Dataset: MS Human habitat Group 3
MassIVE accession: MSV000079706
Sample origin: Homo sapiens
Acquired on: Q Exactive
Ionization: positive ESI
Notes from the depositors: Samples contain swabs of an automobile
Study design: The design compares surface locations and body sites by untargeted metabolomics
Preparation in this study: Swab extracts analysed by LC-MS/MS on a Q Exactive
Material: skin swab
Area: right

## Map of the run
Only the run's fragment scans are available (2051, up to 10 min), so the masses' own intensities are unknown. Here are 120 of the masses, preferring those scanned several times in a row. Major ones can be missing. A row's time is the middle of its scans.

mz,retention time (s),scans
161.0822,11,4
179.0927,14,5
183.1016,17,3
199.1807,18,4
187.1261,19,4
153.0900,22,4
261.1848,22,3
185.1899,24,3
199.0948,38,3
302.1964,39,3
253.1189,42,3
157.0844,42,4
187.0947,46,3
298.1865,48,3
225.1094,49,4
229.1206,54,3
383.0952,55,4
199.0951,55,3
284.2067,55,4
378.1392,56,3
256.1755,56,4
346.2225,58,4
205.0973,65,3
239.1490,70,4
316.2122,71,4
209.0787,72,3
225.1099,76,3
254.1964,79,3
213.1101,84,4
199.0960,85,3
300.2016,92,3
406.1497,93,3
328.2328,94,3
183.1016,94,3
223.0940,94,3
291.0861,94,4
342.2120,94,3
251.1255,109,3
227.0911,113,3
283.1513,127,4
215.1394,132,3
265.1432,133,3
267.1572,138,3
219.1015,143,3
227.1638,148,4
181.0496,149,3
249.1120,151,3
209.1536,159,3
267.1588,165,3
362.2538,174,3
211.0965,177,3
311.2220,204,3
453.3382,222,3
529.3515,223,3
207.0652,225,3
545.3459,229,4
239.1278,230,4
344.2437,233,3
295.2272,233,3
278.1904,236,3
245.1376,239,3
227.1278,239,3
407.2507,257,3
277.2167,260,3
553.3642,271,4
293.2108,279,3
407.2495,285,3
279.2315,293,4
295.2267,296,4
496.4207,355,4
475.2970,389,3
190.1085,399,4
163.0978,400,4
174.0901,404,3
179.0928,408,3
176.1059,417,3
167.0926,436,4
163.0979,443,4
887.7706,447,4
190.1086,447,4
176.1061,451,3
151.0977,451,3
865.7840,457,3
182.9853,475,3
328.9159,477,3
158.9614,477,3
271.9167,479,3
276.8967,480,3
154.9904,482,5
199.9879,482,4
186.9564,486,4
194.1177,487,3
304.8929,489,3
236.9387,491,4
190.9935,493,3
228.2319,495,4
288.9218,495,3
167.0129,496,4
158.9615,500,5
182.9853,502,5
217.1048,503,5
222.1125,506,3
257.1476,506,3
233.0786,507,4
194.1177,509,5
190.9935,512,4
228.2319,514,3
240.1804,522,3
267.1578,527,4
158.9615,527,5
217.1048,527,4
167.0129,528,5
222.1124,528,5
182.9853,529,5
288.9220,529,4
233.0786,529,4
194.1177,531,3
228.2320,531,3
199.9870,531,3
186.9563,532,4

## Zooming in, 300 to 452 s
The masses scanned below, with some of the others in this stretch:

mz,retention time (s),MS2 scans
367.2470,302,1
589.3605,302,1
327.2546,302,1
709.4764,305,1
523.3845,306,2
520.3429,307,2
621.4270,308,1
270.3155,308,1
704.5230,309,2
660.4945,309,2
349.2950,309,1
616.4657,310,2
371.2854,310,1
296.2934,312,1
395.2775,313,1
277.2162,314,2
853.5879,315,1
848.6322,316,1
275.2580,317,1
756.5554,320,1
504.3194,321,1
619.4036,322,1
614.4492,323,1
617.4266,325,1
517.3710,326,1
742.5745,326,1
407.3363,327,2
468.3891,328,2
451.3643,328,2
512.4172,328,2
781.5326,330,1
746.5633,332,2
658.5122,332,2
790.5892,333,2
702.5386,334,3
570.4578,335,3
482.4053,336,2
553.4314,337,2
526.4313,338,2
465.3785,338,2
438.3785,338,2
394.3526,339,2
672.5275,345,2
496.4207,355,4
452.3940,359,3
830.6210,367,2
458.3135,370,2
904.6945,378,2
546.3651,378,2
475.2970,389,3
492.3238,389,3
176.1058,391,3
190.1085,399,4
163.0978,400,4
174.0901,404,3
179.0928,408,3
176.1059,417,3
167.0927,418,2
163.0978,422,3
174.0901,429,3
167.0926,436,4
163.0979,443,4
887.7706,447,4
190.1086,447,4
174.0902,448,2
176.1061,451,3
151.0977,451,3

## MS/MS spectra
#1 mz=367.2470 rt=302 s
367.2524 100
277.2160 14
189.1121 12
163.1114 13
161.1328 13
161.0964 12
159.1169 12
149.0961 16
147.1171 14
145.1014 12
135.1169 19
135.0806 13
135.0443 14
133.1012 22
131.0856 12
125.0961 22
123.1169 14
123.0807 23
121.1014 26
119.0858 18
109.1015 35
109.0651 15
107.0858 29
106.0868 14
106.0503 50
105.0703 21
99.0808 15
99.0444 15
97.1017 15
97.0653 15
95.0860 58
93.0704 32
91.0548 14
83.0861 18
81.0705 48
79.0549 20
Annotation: Small ions: 161.1328 C12H17+, 159.1169 C12H15+, 147.1171 C11H15+, 145.1014 C11H13+, 135.1169 C10H15+, 135.0806 C9H11O+, 131.0856 C10H11+, 123.1169 C9H15+, 121.1014 C9H13+, 119.0858 C9H11+, 109.1015 C8H13+, 109.0651 C7H9O+, 107.0858 C8H11+, 106.0868 C4H12NO2+, 106.0503 C3H8NO3+, 105.0703 C8H9+, 99.0808 C6H11O+, 99.0444 C5H7O2+, 97.1017 C7H13+, 97.0653 C6H9O+, 95.0860 C7H11+, 93.0704 C7H9+, 91.0548 C7H7+, 83.0861 C6H11+, 81.0705 C6H9+, 79.0549 C6H7+.

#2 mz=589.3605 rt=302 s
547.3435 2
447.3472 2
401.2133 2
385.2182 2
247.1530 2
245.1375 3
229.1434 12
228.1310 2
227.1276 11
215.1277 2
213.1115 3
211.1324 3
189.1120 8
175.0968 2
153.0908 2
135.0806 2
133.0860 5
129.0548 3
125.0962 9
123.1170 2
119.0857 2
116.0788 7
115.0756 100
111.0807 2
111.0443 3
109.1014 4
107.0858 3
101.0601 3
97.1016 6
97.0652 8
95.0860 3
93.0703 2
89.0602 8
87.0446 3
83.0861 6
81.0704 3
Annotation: Small ions: 115.0756 C6H11O2+, 97.1016 C7H13+, 97.0652 C6H9O+, 89.0602 C4H9O2+, 83.0861 C6H11+. Ranked ion formulas (unconfirmed): C30H53O11+ 0.12.

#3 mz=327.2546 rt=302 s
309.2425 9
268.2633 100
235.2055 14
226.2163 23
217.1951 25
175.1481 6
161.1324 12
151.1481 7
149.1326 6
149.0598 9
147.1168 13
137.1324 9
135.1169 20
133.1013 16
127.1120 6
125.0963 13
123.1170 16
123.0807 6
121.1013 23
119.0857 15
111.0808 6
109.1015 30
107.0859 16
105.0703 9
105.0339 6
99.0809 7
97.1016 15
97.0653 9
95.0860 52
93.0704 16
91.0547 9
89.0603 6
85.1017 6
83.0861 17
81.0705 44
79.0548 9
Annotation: Best ion formula, uncertain: C19H35O4+. A better scan would help confirm this.
Peak formulas, by exact mass:
  m/z 79.0548 C6H7+
  m/z 81.0705 C6H9+
  m/z 83.0861 C6H11+
  m/z 85.1017 C6H13+
  m/z 91.0547 C7H7+
  m/z 93.0704 C7H9+
  m/z 95.0860 C7H11+
  m/z 97.0653 C6H9O+
  m/z 97.1016 C7H13+
  m/z 99.0809 C6H11O+
  m/z 105.0339 C7H5O+
  m/z 105.0703 C8H9+
  m/z 107.0859 C8H11+
  m/z 109.1015 C8H13+
  m/z 111.0808 C7H11O+
  m/z 119.0857 C9H11+
  m/z 121.1013 C9H13+
  m/z 123.1170 C9H15+
  m/z 127.1120 C8H15O+
  m/z 135.1169 C10H15+
  m/z 137.1324 C10H17+
  m/z 147.1168 C11H15+
  m/z 149.0598 C9H9O2+
  m/z 149.1326 C11H17+
  m/z 151.1481 C11H19+
  m/z 161.1324 C12H17+
  m/z 175.1481 C13H19+
  m/z 217.1951 C16H25+
  m/z 235.2055 C16H27O+ loss of C3H8O3
  m/z 309.2425 C19H33O3+ loss of H2O

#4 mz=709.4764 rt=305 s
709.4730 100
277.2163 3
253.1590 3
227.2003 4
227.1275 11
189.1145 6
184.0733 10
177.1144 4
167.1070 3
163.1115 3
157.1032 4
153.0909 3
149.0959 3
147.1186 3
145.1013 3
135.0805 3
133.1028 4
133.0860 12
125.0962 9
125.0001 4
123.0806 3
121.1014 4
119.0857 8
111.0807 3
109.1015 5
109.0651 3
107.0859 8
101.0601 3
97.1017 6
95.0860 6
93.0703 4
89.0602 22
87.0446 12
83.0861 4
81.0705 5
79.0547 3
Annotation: Small ions: 145.1013 C11H13+, 121.1014 C9H13+, 119.0857 C9H11+, 111.0807 C7H11O+, 109.1015 C8H13+, 109.0651 C7H9O+, 107.0859 C8H11+, 101.0601 C5H9O2+, 97.1017 C7H13+, 95.0860 C7H11+, 93.0703 C7H9+, 89.0602 C4H9O2+, 87.0446 C4H7O2+, 83.0861 C6H11+, 81.0705 C6H9+, 79.0547 C6H7+.

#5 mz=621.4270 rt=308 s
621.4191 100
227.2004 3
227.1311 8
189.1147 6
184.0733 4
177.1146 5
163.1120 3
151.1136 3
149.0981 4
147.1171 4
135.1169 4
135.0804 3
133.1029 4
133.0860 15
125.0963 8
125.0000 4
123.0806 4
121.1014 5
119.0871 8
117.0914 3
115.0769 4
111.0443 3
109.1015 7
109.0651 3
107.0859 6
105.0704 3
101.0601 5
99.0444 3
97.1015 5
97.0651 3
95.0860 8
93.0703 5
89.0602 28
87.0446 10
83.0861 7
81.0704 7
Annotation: Small ions: 163.1120 C11H15O+, 147.1171 C11H15+, 135.1169 C10H15+, 121.1014 C9H13+, 117.0914 C6H13O2+, 111.0443 C6H7O2+, 109.1015 C8H13+, 109.0651 C7H9O+, 107.0859 C8H11+, 105.0704 C8H9+, 101.0601 C5H9O2+, 99.0444 C5H7O2+, 97.1015 C7H13+, 97.0651 C6H9O+, 95.0860 C7H11+, 93.0703 C7H9+, 89.0602 C4H9O2+, 87.0446 C4H7O2+, 83.0861 C6H11+, 81.0704 C6H9+.

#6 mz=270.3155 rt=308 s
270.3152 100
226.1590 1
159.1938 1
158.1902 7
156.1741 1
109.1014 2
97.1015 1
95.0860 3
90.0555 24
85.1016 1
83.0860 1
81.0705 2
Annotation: Composition C18H40N+; not identified further.

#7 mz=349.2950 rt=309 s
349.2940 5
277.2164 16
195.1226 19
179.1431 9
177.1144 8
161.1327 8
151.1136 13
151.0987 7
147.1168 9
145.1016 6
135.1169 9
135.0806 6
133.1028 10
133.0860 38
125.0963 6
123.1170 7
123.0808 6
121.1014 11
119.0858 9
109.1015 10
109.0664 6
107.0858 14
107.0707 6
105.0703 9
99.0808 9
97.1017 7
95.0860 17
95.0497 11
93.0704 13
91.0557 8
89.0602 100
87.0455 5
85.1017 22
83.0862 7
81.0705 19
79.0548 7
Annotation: [M+H]+ of C19H40O5; a weak lead is 2-[2-[2-(2-undecoxyethoxy)ethoxy]ethoxy]ethanol, CCCCCCCCCCCOCCOCCOCCOCCO or something close to it. Class: Organooxygen compounds.
Peak formulas, by exact mass:
  m/z 79.0548 C6H7+
  m/z 81.0705 C6H9+
  m/z 83.0862 C6H11+
  m/z 85.1017 C6H13+
  m/z 93.0704 C7H9+
  m/z 95.0497 C6H7O+
  m/z 95.0860 C7H11+
  m/z 97.1017 C7H13+
  m/z 99.0808 C6H11O+
  m/z 105.0703 C8H9+
  m/z 107.0707 C4H11O3+
  m/z 107.0858 C8H11+
  m/z 109.1015 C8H13+
  m/z 119.0858 C9H11+
  m/z 121.1014 C9H13+
  m/z 123.1170 C9H15+
  m/z 135.0806 C9H11O+
  m/z 135.1169 C10H15+
  m/z 145.1016 C11H13+
  m/z 147.1168 C11H15+
  m/z 161.1327 C12H17+
  m/z 179.1431 C12H19O+
  m/z 195.1226 C8H19O5+
  m/z 349.2940 C19H41O5+ (precursor)

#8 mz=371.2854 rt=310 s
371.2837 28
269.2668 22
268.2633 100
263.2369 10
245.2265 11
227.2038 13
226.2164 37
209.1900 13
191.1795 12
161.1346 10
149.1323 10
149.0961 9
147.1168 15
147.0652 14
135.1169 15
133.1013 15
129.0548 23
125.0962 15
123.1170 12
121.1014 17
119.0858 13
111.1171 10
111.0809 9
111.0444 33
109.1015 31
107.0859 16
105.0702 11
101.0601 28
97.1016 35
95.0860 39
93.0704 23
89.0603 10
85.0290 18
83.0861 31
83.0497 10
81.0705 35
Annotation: Small ions: 149.1323 C11H17+, 147.1168 C11H15+, 135.1169 C10H15+, 129.0548 C6H9O3+, 123.1170 C9H15+, 121.1014 C9H13+, 119.0858 C9H11+, 111.1171 C8H15+, 111.0809 C7H11O+, 111.0444 C6H7O2+, 109.1015 C8H13+, 107.0859 C8H11+, 105.0702 C8H9+, 101.0601 C5H9O2+, 97.1016 C7H13+, 95.0860 C7H11+, 93.0704 C7H9+, 89.0603 C4H9O2+, 85.0290 C4H5O2+, 83.0861 C6H11+, 83.0497 C5H7O+, 81.0705 C6H9+.

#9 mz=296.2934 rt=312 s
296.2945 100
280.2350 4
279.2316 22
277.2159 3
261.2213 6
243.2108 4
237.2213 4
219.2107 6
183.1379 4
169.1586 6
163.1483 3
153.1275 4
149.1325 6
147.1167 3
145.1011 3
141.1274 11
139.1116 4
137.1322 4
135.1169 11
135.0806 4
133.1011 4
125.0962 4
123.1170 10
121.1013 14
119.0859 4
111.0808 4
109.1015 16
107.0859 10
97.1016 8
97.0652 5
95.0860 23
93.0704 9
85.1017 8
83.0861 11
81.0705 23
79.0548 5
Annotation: Mass differences fit C3H9N to 237.2213. Small ions: 153.1275 C10H17O+, 137.1322 C10H17+, 123.1170 C9H15+, 111.0808 C7H11O+, 109.1015 C8H13+, 97.1016 C7H13+, 97.0652 C6H9O+, 95.0860 C7H11+, 93.0704 C7H9+, 85.1017 C6H13+, 83.0861 C6H11+, 81.0705 C6H9+, 79.0548 C6H7+.

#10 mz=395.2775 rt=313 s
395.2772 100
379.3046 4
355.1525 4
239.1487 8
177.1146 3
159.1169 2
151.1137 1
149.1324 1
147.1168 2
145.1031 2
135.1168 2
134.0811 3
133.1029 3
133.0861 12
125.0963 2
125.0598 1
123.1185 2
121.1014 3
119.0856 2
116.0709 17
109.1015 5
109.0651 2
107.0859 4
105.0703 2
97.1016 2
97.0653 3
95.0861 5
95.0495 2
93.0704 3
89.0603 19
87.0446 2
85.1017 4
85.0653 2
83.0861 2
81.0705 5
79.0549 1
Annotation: Best ion formula, uncertain: C21H40NaO5+.
Peak formulas, by exact mass:
  m/z 79.0549 C6H7+
  m/z 81.0705 C6H9+
  m/z 83.0861 C6H11+
  m/z 85.0653 C5H9O+
  m/z 85.1017 C6H13+
  m/z 87.0446 C4H7O2+
  m/z 93.0704 C7H9+
  m/z 95.0495 C6H7O+
  m/z 95.0861 C7H11+
  m/z 97.0653 C6H9O+
  m/z 97.1016 C7H13+
  m/z 105.0703 C8H9+
  m/z 107.0859 C8H11+
  m/z 109.0651 C7H9O+
  m/z 109.1015 C8H13+
  m/z 119.0856 C9H11+
  m/z 121.1014 C9H13+
  m/z 125.0598 C7H9O2+
  m/z 135.1168 C10H15+
  m/z 147.1168 C11H15+
  m/z 149.1324 C11H17+
  m/z 159.1169 C12H15+
  m/z 395.2772 C21H40NaO5+ (precursor)

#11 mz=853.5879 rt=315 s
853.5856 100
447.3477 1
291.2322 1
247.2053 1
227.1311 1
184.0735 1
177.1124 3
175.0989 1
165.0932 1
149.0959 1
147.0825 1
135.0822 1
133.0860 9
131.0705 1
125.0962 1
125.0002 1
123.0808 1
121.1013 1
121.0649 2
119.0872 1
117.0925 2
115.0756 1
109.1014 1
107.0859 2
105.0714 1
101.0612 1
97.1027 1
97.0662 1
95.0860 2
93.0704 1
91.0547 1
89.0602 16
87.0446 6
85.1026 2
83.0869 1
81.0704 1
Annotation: [M+Na]+ of C42H86O15; best candidate, uncertain: CC(O)COC(C)COC(C)COC(C)COC(C)COC(C)COC(C)COC(C)COC(C)COC(C)COC(C)COC(C)COC(C)COC(C)CO. Class: Organooxygen compounds. Another ion of the same compound would help confirm this.
Peak formulas, by exact mass:
  m/z 81.0704 C6H9+
  m/z 87.0446 C4H7O2+
  m/z 89.0602 C4H9O2+
  m/z 91.0547 C7H7+
  m/z 93.0704 C7H9+
  m/z 95.0860 C7H11+
  m/z 107.0859 C8H11+
  m/z 109.1014 C8H13+
  m/z 115.0756 C6H11O2+
  m/z 121.0649 C8H9O+
  m/z 121.1013 C9H13+
  m/z 131.0705 C6H11O3+
  m/z 149.0959 C10H13O+
  m/z 177.1124 C8H17O4+
  m/z 247.2053 C17H27O+
  m/z 291.2322 C19H31O2+
  m/z 447.3477 C28H47O4+
  m/z 853.5856 C42H86NaO15+ (precursor)

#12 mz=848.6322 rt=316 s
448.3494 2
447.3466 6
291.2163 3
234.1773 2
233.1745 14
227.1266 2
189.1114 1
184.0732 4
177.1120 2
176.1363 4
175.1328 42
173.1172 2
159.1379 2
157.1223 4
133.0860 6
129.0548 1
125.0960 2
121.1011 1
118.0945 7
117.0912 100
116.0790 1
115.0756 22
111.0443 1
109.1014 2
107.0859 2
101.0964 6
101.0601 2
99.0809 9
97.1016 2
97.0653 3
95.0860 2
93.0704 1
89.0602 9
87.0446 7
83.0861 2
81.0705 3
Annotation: Appears at about the same time as scan 11, and together they fit one molecule, C42H86O15, as [M+Na]+ there and [M+NH4]+ here. Likely CC(O)COC(C)COC(C)COC(C)COC(C)COC(C)COC(C)COC(C)COC(C)COC(C)COC(C)COC(C)COC(C)COC(C)CO (C42H86O15, [M+NH4]+). Class: Organooxygen compounds.
Peak formulas, by exact mass:
  m/z 87.0446 C4H7O2+
  m/z 89.0602 C4H9O2+ (*COC(C)CO)
  m/z 99.0809 C6H11O+
  m/z 101.0964 C6H13O+
  m/z 115.0756 C6H11O2+
  m/z 117.0912 C6H13O2+
  m/z 175.1328 C9H19O3+
  m/z 233.1745 C12H25O4+
  m/z 447.3466 C28H47O4+
Possible structures for C42H86O15 [M+NH4]+ (probability):
  CC(O)COC(C)COC(C)COC(C)COC(C)COC(C)COC(C)COC(C)COC(C)COC(C)COC(C)COC(C)COC(C)COC(C)CO, p=0.77
  other, p=0.23

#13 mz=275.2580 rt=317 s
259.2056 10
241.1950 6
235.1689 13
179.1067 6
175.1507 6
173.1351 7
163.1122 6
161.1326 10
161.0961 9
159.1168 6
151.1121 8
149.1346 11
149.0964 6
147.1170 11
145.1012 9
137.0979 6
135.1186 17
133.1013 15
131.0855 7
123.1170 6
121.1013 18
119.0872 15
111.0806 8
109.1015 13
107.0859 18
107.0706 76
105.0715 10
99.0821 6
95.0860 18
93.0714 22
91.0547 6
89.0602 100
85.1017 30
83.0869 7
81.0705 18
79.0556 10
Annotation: Best ion formula, uncertain: C16H35O3+.
Peak formulas, by exact mass:
  m/z 81.0705 C6H9+
  m/z 85.1017 C6H13+
  m/z 95.0860 C7H11+
  m/z 107.0706 C4H11O3+
  m/z 107.0859 C8H11+
  m/z 109.1015 C8H13+
  m/z 111.0806 C7H11O+
  m/z 121.1013 C9H13+
  m/z 123.1170 C9H15+
Possible structures for C16H34O3 [M+H]+ (probability):
  2-(2-dodecoxyethoxy)ethanol, CCCCCCCCCCCCOCCOCCO, p=0.31
  other, p=0.69

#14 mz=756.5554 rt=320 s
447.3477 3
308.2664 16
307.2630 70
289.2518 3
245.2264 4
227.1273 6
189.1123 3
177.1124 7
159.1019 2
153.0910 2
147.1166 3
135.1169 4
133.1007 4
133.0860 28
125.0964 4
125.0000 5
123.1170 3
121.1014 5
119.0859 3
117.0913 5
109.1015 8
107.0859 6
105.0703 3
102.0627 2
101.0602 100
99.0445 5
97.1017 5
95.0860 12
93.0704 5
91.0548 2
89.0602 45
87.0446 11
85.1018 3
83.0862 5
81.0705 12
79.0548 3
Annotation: Small ions: 121.1014 C9H13+, 117.0913 C6H13O2+, 109.1015 C8H13+, 107.0859 C8H11+, 101.0602 C5H9O2+, 95.0860 C7H11+, 89.0602 C4H9O2+, 87.0446 C4H7O2+, 81.0705 C6H9+.

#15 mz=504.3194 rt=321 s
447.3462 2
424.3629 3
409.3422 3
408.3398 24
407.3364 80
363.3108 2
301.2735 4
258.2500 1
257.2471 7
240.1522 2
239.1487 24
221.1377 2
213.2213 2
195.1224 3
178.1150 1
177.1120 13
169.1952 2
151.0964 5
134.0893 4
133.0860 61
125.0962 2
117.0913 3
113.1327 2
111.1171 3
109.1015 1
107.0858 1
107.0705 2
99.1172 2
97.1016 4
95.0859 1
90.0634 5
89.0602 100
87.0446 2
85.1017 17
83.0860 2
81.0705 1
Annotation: Likely C12-alkyl-5-ethoxy-sulfate, CCCCCCCCCCCCOCCOCCOCCOCCOCCOS(=O)(=O)O or a close isomer (C22H46O9S, [M+NH4]+). Class: Organic sulfuric acids and derivatives.
Peak formulas, by exact mass:
  m/z 85.1017 C6H13+
  m/z 89.0602 C4H9O2+
  m/z 97.1016 C7H13+
  m/z 151.0964 C6H15O4+
  m/z 177.1120 C8H17O4+
  m/z 239.1487 C10H23O6+
  m/z 257.2471 C16H33O2+
  m/z 407.3364 C22H47O6+ loss of H3NO3S

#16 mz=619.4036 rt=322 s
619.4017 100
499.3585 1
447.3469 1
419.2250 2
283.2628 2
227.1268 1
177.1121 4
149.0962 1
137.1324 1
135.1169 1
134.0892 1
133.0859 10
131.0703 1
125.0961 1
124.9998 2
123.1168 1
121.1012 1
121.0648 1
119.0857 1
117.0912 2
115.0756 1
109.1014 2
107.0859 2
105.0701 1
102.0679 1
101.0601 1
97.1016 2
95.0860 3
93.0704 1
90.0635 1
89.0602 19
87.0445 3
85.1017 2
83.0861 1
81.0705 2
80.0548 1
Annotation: [M+Na]+ of C30H60O11; a weak lead is CCCCCCCCCCCC(=O)OCCOCCOCCOCCOCCOCCOCCOCCOCCO or something close to it. Class: Fatty Acyls. Another ion of the same compound would help confirm this.
Peak formulas, by exact mass:
  m/z 81.0705 C6H9+
  m/z 83.0861 C6H11+
  m/z 85.1017 C6H13+
  m/z 87.0445 C4H7O2+
  m/z 89.0602 C4H9O2+
  m/z 93.0704 C7H9+
  m/z 95.0860 C7H11+
  m/z 97.1016 C7H13+
  m/z 101.0601 C5H9O2+
  m/z 107.0859 C8H11+
  m/z 109.1014 C8H13+
  m/z 115.0756 C6H11O2+
  m/z 117.0912 C6H13O2+
  m/z 119.0857 C9H11+
  m/z 121.0648 C8H9O+
  m/z 121.1012 C9H13+
  m/z 123.1168 C9H15+
  m/z 131.0703 C6H11O3+
  m/z 135.1169 C10H15+
  m/z 137.1324 C10H17+
  m/z 149.0962 C10H13O+
  m/z 177.1121 C8H17O4+
  m/z 227.1268 C10H20NaO4+
  m/z 283.2628 C18H35O2+
  m/z 419.2250 C18H36NaO9+
  m/z 447.3469 C28H47O4+
  m/z 619.4017 C30H60NaO11+ (precursor)

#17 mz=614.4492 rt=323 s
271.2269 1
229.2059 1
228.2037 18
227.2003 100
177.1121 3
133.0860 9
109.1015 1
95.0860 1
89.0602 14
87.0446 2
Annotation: Elutes with scan 16, and together they fit one molecule, C30H60O11, as [M+Na]+ there and [M+NH4]+ here. [M+NH4]+ of C30H60O11; a weak lead is CCCCCCCCCCCC(=O)OCCOCCOCCOCCOCCOCCOCCOCCOCCO or something close to it. Class: Fatty Acyls.
Peak formulas, by exact mass:
  m/z 89.0602 C4H9O2+
  m/z 227.2003 C14H27O2+

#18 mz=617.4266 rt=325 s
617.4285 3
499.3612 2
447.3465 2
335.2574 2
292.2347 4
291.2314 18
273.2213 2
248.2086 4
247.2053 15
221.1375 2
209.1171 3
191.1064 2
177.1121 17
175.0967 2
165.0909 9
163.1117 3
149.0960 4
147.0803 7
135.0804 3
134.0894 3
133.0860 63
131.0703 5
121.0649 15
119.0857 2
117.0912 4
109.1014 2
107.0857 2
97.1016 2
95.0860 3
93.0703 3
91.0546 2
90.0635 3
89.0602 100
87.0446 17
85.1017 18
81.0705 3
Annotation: Likely Nonoxynol-9, CCCCCCCCCc1ccc(OCCOCCOCCOCCOCCOCCOCCOCCOCCO)cc1 or a close isomer (C33H60O10, [M+H]+).
Peak formulas, by exact mass:
  m/z 85.1017 C6H13+
  m/z 87.0446 C4H7O2+
  m/z 89.0602 C4H9O2+
  m/z 121.0649 C8H9O+
  m/z 131.0703 C6H11O3+
  m/z 147.0803 C10H11O+
  m/z 165.0909 C10H13O2+
  m/z 177.1121 C8H17O4+
  m/z 247.2053 C17H27O+
  m/z 291.2314 C19H31O2+
  m/z 617.4285 C33H61O10+ (precursor)
Possible structures for C33H60O10 [M+H]+ (probability):
  Nonoxynol-9, CCCCCCCCCc1ccc(OCCOCCOCCOCCOCCOCCOCCOCCOCCO)cc1, p=0.38
  CCC(C)CC(C)(CC)c1ccc(OCCOCCOCCOCCOCCOCCOCCOCCOCCO)cc1, p=0.13
  CCC(C)CCC(CC)c1ccc(OCCOCCOCCOCCOCCOCCOCCOCCOCCO)cc1, p=0.09
  CCCCCCC(C)(C)c1ccc(OCCOCCOCCOCCOCCOCCOCCOCCOCCO)cc1, p=0.06
  other, p=0.34

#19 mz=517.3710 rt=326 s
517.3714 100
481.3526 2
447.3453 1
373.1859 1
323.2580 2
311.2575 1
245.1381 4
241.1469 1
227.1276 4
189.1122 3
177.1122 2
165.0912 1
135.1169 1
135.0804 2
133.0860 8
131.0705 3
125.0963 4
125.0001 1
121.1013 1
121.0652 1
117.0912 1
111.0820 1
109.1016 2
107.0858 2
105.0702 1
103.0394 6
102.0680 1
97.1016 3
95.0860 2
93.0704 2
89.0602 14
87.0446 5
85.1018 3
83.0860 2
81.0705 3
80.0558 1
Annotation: Ion C26H54NaO8+, likely [M+Na]+ of C26H54O8; structure open. Another ion of the same compound would help confirm this.
Peak formulas, by exact mass:
  m/z 81.0705 C6H9+
  m/z 83.0860 C6H11+
  m/z 85.1018 C6H13+
  m/z 87.0446 C4H7O2+
  m/z 89.0602 C4H9O2+
  m/z 93.0704 C7H9+
  m/z 95.0860 C7H11+
  m/z 97.1016 C7H13+
  m/z 103.0394 C4H7O3+
  m/z 105.0702 C8H9+
  m/z 107.0858 C8H11+
  m/z 109.1016 C8H13+
  m/z 117.0912 C6H13O2+
  m/z 121.0652 C8H9O+
  m/z 121.1013 C9H13+
  m/z 131.0705 C6H11O3+
  m/z 135.0804 C9H11O+
  m/z 135.1169 C10H15+
  m/z 165.0912 C10H13O2+
  m/z 177.1122 C8H17O4+
  m/z 189.1122 C9H17O4+
  m/z 227.1276 C12H19O4+
  m/z 245.1381 C12H21O5+
  m/z 311.2575 C17H36NaO3+
  m/z 517.3714 C26H54NaO8+ (precursor)

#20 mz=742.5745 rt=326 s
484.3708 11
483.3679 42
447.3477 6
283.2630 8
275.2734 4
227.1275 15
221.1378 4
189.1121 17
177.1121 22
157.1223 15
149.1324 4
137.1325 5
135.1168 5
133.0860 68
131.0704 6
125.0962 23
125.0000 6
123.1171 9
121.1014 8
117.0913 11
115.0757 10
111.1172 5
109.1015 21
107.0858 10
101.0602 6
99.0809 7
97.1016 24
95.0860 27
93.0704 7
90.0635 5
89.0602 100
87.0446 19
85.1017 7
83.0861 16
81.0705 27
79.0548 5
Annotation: Small ions: 137.1325 C10H17+, 131.0704 C6H11O3+, 123.1171 C9H15+, 121.1014 C9H13+, 117.0913 C6H13O2+, 115.0757 C6H11O2+, 109.1015 C8H13+, 107.0858 C8H11+, 101.0602 C5H9O2+, 99.0809 C6H11O+, 97.1016 C7H13+, 95.0860 C7H11+, 93.0704 C7H9+, 89.0602 C4H9O2+, 87.0446 C4H7O2+, 85.1017 C6H13+, 83.0861 C6H11+, 81.0705 C6H9+.

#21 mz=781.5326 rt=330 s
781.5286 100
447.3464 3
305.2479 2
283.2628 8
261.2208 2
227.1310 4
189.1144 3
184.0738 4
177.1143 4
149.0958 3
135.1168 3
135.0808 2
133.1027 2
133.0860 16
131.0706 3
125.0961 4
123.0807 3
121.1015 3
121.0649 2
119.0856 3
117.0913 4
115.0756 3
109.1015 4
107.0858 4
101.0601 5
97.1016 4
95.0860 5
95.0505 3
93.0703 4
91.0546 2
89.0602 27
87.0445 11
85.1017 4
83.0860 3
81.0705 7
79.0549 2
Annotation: Best ion formula, uncertain: C38H78NaO14+. Another ion of the same compound would help confirm this.
Peak formulas, by exact mass:
  m/z 79.0549 C6H7+
  m/z 81.0705 C6H9+
  m/z 83.0860 C6H11+
  m/z 85.1017 C6H13+
  m/z 87.0445 C4H7O2+
  m/z 89.0602 C4H9O2+
  m/z 91.0546 C7H7+
  m/z 93.0703 C7H9+
  m/z 95.0860 C7H11+
  m/z 97.1016 C7H13+
  m/z 101.0601 C5H9O2+
  m/z 107.0858 C8H11+
  m/z 109.1015 C8H13+
  m/z 115.0756 C6H11O2+
  m/z 117.0913 C6H13O2+
  m/z 119.0856 C9H11+
  m/z 121.0649 C8H9O+
  m/z 121.1015 C9H13+
  m/z 131.0706 C6H11O3+
  m/z 135.0808 C9H11O+
  m/z 135.1168 C10H15+
  m/z 149.0958 C10H13O+
  m/z 261.2208 C18H29O+
  m/z 283.2628 C18H35O2+
  m/z 305.2479 C20H33O2+
  m/z 781.5286 C38H78NaO14+ (precursor)

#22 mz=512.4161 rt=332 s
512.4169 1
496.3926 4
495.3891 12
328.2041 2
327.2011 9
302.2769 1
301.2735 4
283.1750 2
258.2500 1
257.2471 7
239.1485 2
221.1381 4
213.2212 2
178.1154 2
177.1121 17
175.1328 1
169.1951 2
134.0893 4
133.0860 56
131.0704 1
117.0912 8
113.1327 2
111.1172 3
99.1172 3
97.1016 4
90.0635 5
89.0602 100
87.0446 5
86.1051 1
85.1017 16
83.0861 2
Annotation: Comes out with scan 19, and together they fit one molecule, C26H54O8, as [M+Na]+ there and [M+NH4]+ here. Likely Dodecylheptaglycol, CCCCCCCCCCCCOCCOCCOCCOCCOCCOCCOCCO or a close isomer (C26H54O8, [M+NH4]+). Class: Organooxygen compounds.
Peak formulas, by exact mass:
  m/z 85.1017 C6H13+
  m/z 87.0446 C4H7O2+
  m/z 89.0602 C4H9O2+
  m/z 97.1016 C7H13+
  m/z 117.0912 C6H13O2+
  m/z 177.1121 C8H17O4+
  m/z 257.2471 C16H33O2+
  m/z 327.2011 C14H31O8+
  m/z 495.3891 C26H55O8+ loss of NH3
  m/z 512.4169 C26H58NO8+ (precursor)

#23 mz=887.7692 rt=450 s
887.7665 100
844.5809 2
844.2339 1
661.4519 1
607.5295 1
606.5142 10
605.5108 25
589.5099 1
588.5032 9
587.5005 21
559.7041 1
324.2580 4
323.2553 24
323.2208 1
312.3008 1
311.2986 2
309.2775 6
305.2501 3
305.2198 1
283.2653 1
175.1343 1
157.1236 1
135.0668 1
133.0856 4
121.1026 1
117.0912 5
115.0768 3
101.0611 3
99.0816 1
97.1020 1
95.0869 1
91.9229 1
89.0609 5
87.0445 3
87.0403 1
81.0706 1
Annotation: Ion C54H104NaO7+, likely [M+Na]+ of C54H104O7; structure open.
Peak formulas, by exact mass:
  m/z 87.0445 C4H7O2+
  m/z 117.0912 C6H13O2+
  m/z 309.2775 C18H38NaO2+
  m/z 323.2208 C17H32NaO4+
  m/z 323.2553 C18H36NaO3+
  m/z 587.5005 C36H68NaO4+
  m/z 605.5108 C36H70NaO5+
  m/z 887.7665 C54H104NaO7+ (precursor)

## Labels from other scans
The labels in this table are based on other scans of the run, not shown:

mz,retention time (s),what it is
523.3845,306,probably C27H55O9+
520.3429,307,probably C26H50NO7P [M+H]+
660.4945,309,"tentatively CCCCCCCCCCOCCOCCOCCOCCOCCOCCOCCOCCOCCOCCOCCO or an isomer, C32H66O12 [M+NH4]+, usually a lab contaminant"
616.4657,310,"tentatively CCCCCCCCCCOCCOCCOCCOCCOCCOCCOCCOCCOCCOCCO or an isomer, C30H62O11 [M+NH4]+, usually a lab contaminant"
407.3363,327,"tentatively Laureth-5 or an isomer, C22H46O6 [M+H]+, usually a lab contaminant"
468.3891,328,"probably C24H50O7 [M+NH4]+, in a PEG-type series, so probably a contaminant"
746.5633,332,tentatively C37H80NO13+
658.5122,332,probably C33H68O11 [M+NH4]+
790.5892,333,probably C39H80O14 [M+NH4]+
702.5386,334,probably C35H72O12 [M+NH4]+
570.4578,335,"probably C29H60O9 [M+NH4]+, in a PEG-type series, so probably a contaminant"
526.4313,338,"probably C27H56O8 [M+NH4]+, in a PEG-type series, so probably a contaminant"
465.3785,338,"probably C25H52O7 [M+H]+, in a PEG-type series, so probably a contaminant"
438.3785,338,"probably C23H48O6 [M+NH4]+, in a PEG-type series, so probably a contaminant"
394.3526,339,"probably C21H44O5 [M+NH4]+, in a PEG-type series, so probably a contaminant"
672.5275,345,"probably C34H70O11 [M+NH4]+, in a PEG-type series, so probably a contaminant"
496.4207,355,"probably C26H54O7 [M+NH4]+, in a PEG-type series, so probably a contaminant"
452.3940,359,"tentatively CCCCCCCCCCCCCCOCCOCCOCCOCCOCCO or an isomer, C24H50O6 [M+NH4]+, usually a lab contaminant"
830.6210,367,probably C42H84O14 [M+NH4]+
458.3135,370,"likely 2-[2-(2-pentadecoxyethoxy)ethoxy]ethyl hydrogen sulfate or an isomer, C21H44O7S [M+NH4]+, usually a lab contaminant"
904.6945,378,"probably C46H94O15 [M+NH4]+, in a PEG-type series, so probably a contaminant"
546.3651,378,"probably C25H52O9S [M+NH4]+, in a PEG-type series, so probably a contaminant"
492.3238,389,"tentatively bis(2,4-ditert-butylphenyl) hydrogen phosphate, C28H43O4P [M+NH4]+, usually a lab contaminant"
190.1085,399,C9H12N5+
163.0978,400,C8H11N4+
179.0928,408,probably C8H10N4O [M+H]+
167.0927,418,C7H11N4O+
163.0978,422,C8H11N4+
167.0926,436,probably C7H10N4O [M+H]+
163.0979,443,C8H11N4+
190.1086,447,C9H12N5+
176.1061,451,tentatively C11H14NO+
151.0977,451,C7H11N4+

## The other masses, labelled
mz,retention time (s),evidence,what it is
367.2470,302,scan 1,no label
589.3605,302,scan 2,no label
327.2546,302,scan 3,tentatively C19H35O4+
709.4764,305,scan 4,no label
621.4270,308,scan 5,no label
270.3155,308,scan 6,probably C18H40N+
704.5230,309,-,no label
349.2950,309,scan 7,"tentatively 2-[2-[2-(2-undecoxyethoxy)ethoxy]ethoxy]ethanol or an isomer, C19H40O5 [M+H]+, usually a lab contaminant"
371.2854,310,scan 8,no label
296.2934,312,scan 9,no label
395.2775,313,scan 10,tentatively C21H40NaO5+
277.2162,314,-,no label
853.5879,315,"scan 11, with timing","probably [M+Na]+ of the molecule that gives 848.6322 (C42H86O15), usually a lab contaminant"
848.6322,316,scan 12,"likely CC(O)COC(C)COC(C)COC(C)COC(C)COC(C)COC(C)COC(C)COC(C)COC(C)COC(C)COC(C)COC(C)COC(C)CO, C42H86O15 [M+NH4]+, usually a lab contaminant"
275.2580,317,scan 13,tentatively C16H35O3+
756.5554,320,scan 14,no label
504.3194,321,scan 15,"likely C12-alkyl-5-ethoxy-sulfate or an isomer, C22H46O9S [M+NH4]+, usually a lab contaminant"
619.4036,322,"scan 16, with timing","probably [M+Na]+ of the molecule that gives 614.4492 (tentatively CCCCCCCCCCCC(=O)OCCOCCOCCOCCOCCOCCOCCOCCOCCO or an isomer), usually a lab contaminant"
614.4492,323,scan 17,"tentatively CCCCCCCCCCCC(=O)OCCOCCOCCOCCOCCOCCOCCOCCOCCO or an isomer, C30H60O11 [M+NH4]+, usually a lab contaminant"
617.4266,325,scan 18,"likely Nonoxynol-9 or an isomer, C33H60O10 [M+H]+, usually a lab contaminant"
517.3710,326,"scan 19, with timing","probably [M+Na]+ of the molecule that gives 512.4172 (likely Dodecylheptaglycol or an isomer), usually a lab contaminant"
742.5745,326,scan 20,no label
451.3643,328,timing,"probably [M+H]+ of the molecule that gives 468.3891 (C24H50O7), in a PEG-type series, so probably a contaminant"
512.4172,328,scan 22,"likely Dodecylheptaglycol or an isomer, C26H54O8 [M+NH4]+, usually a lab contaminant"
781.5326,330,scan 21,tentatively C38H78NaO14+
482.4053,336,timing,"probably [M+NH4]+ of the molecule that gives 465.3785 (C25H52O7), in a PEG-type series, so probably a contaminant"
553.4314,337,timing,"probably [M+H]+ of the molecule that gives 570.4578 (C29H60O9), in a PEG-type series, so probably a contaminant"
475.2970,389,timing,"probably [M+H]+ of the molecule that gives 492.3238 (C28H43O4P), usually a lab contaminant"
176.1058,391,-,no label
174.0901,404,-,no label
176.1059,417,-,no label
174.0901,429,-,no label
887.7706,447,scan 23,probably C54H104O7 [M+Na]+
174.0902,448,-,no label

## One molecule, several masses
- At 316 s, 2 masses probably come from one molecule, likely CC(O)COC(C)COC(C)COC(C)COC(C)COC(C)COC(C)COC(C)COC(C)COC(C)COC(C)COC(C)COC(C)COC(C)CO (C42H86O15), usually a lab contaminant: 848.6322 [M+NH4]+ and 853.5879 [M+Na]+.
- At 323 s, 2 masses probably come from one molecule, tentatively CCCCCCCCCCCC(=O)OCCOCCOCCOCCOCCOCCOCCOCCOCCO or an isomer (C30H60O11), usually a lab contaminant: 614.4492 [M+NH4]+ and 619.4036 [M+Na]+.
- At 328 s, 2 masses probably come from one molecule, C24H50O7, in a PEG-type series, so probably a contaminant: 468.3891 [M+NH4]+ and 451.3643 [M+H]+.
- At 328 s, 2 masses probably come from one molecule, likely Dodecylheptaglycol or an isomer (C26H54O8), usually a lab contaminant: 512.4172 [M+NH4]+ and 517.3710 [M+Na]+.
- At 335 s, 2 masses probably come from one molecule, C29H60O9, in a PEG-type series, so probably a contaminant: 570.4578 [M+NH4]+ and 553.4314 [M+H]+.
- At 338 s, 2 masses probably come from one molecule, C25H52O7, in a PEG-type series, so probably a contaminant: 465.3785 [M+H]+ and 482.4053 [M+NH4]+.
- At 389 s, 2 masses probably come from one molecule, tentatively bis(2,4-ditert-butylphenyl) hydrogen phosphate (C28H43O4P), usually a lab contaminant: 492.3238 [M+NH4]+ and 475.2970 [M+H]+.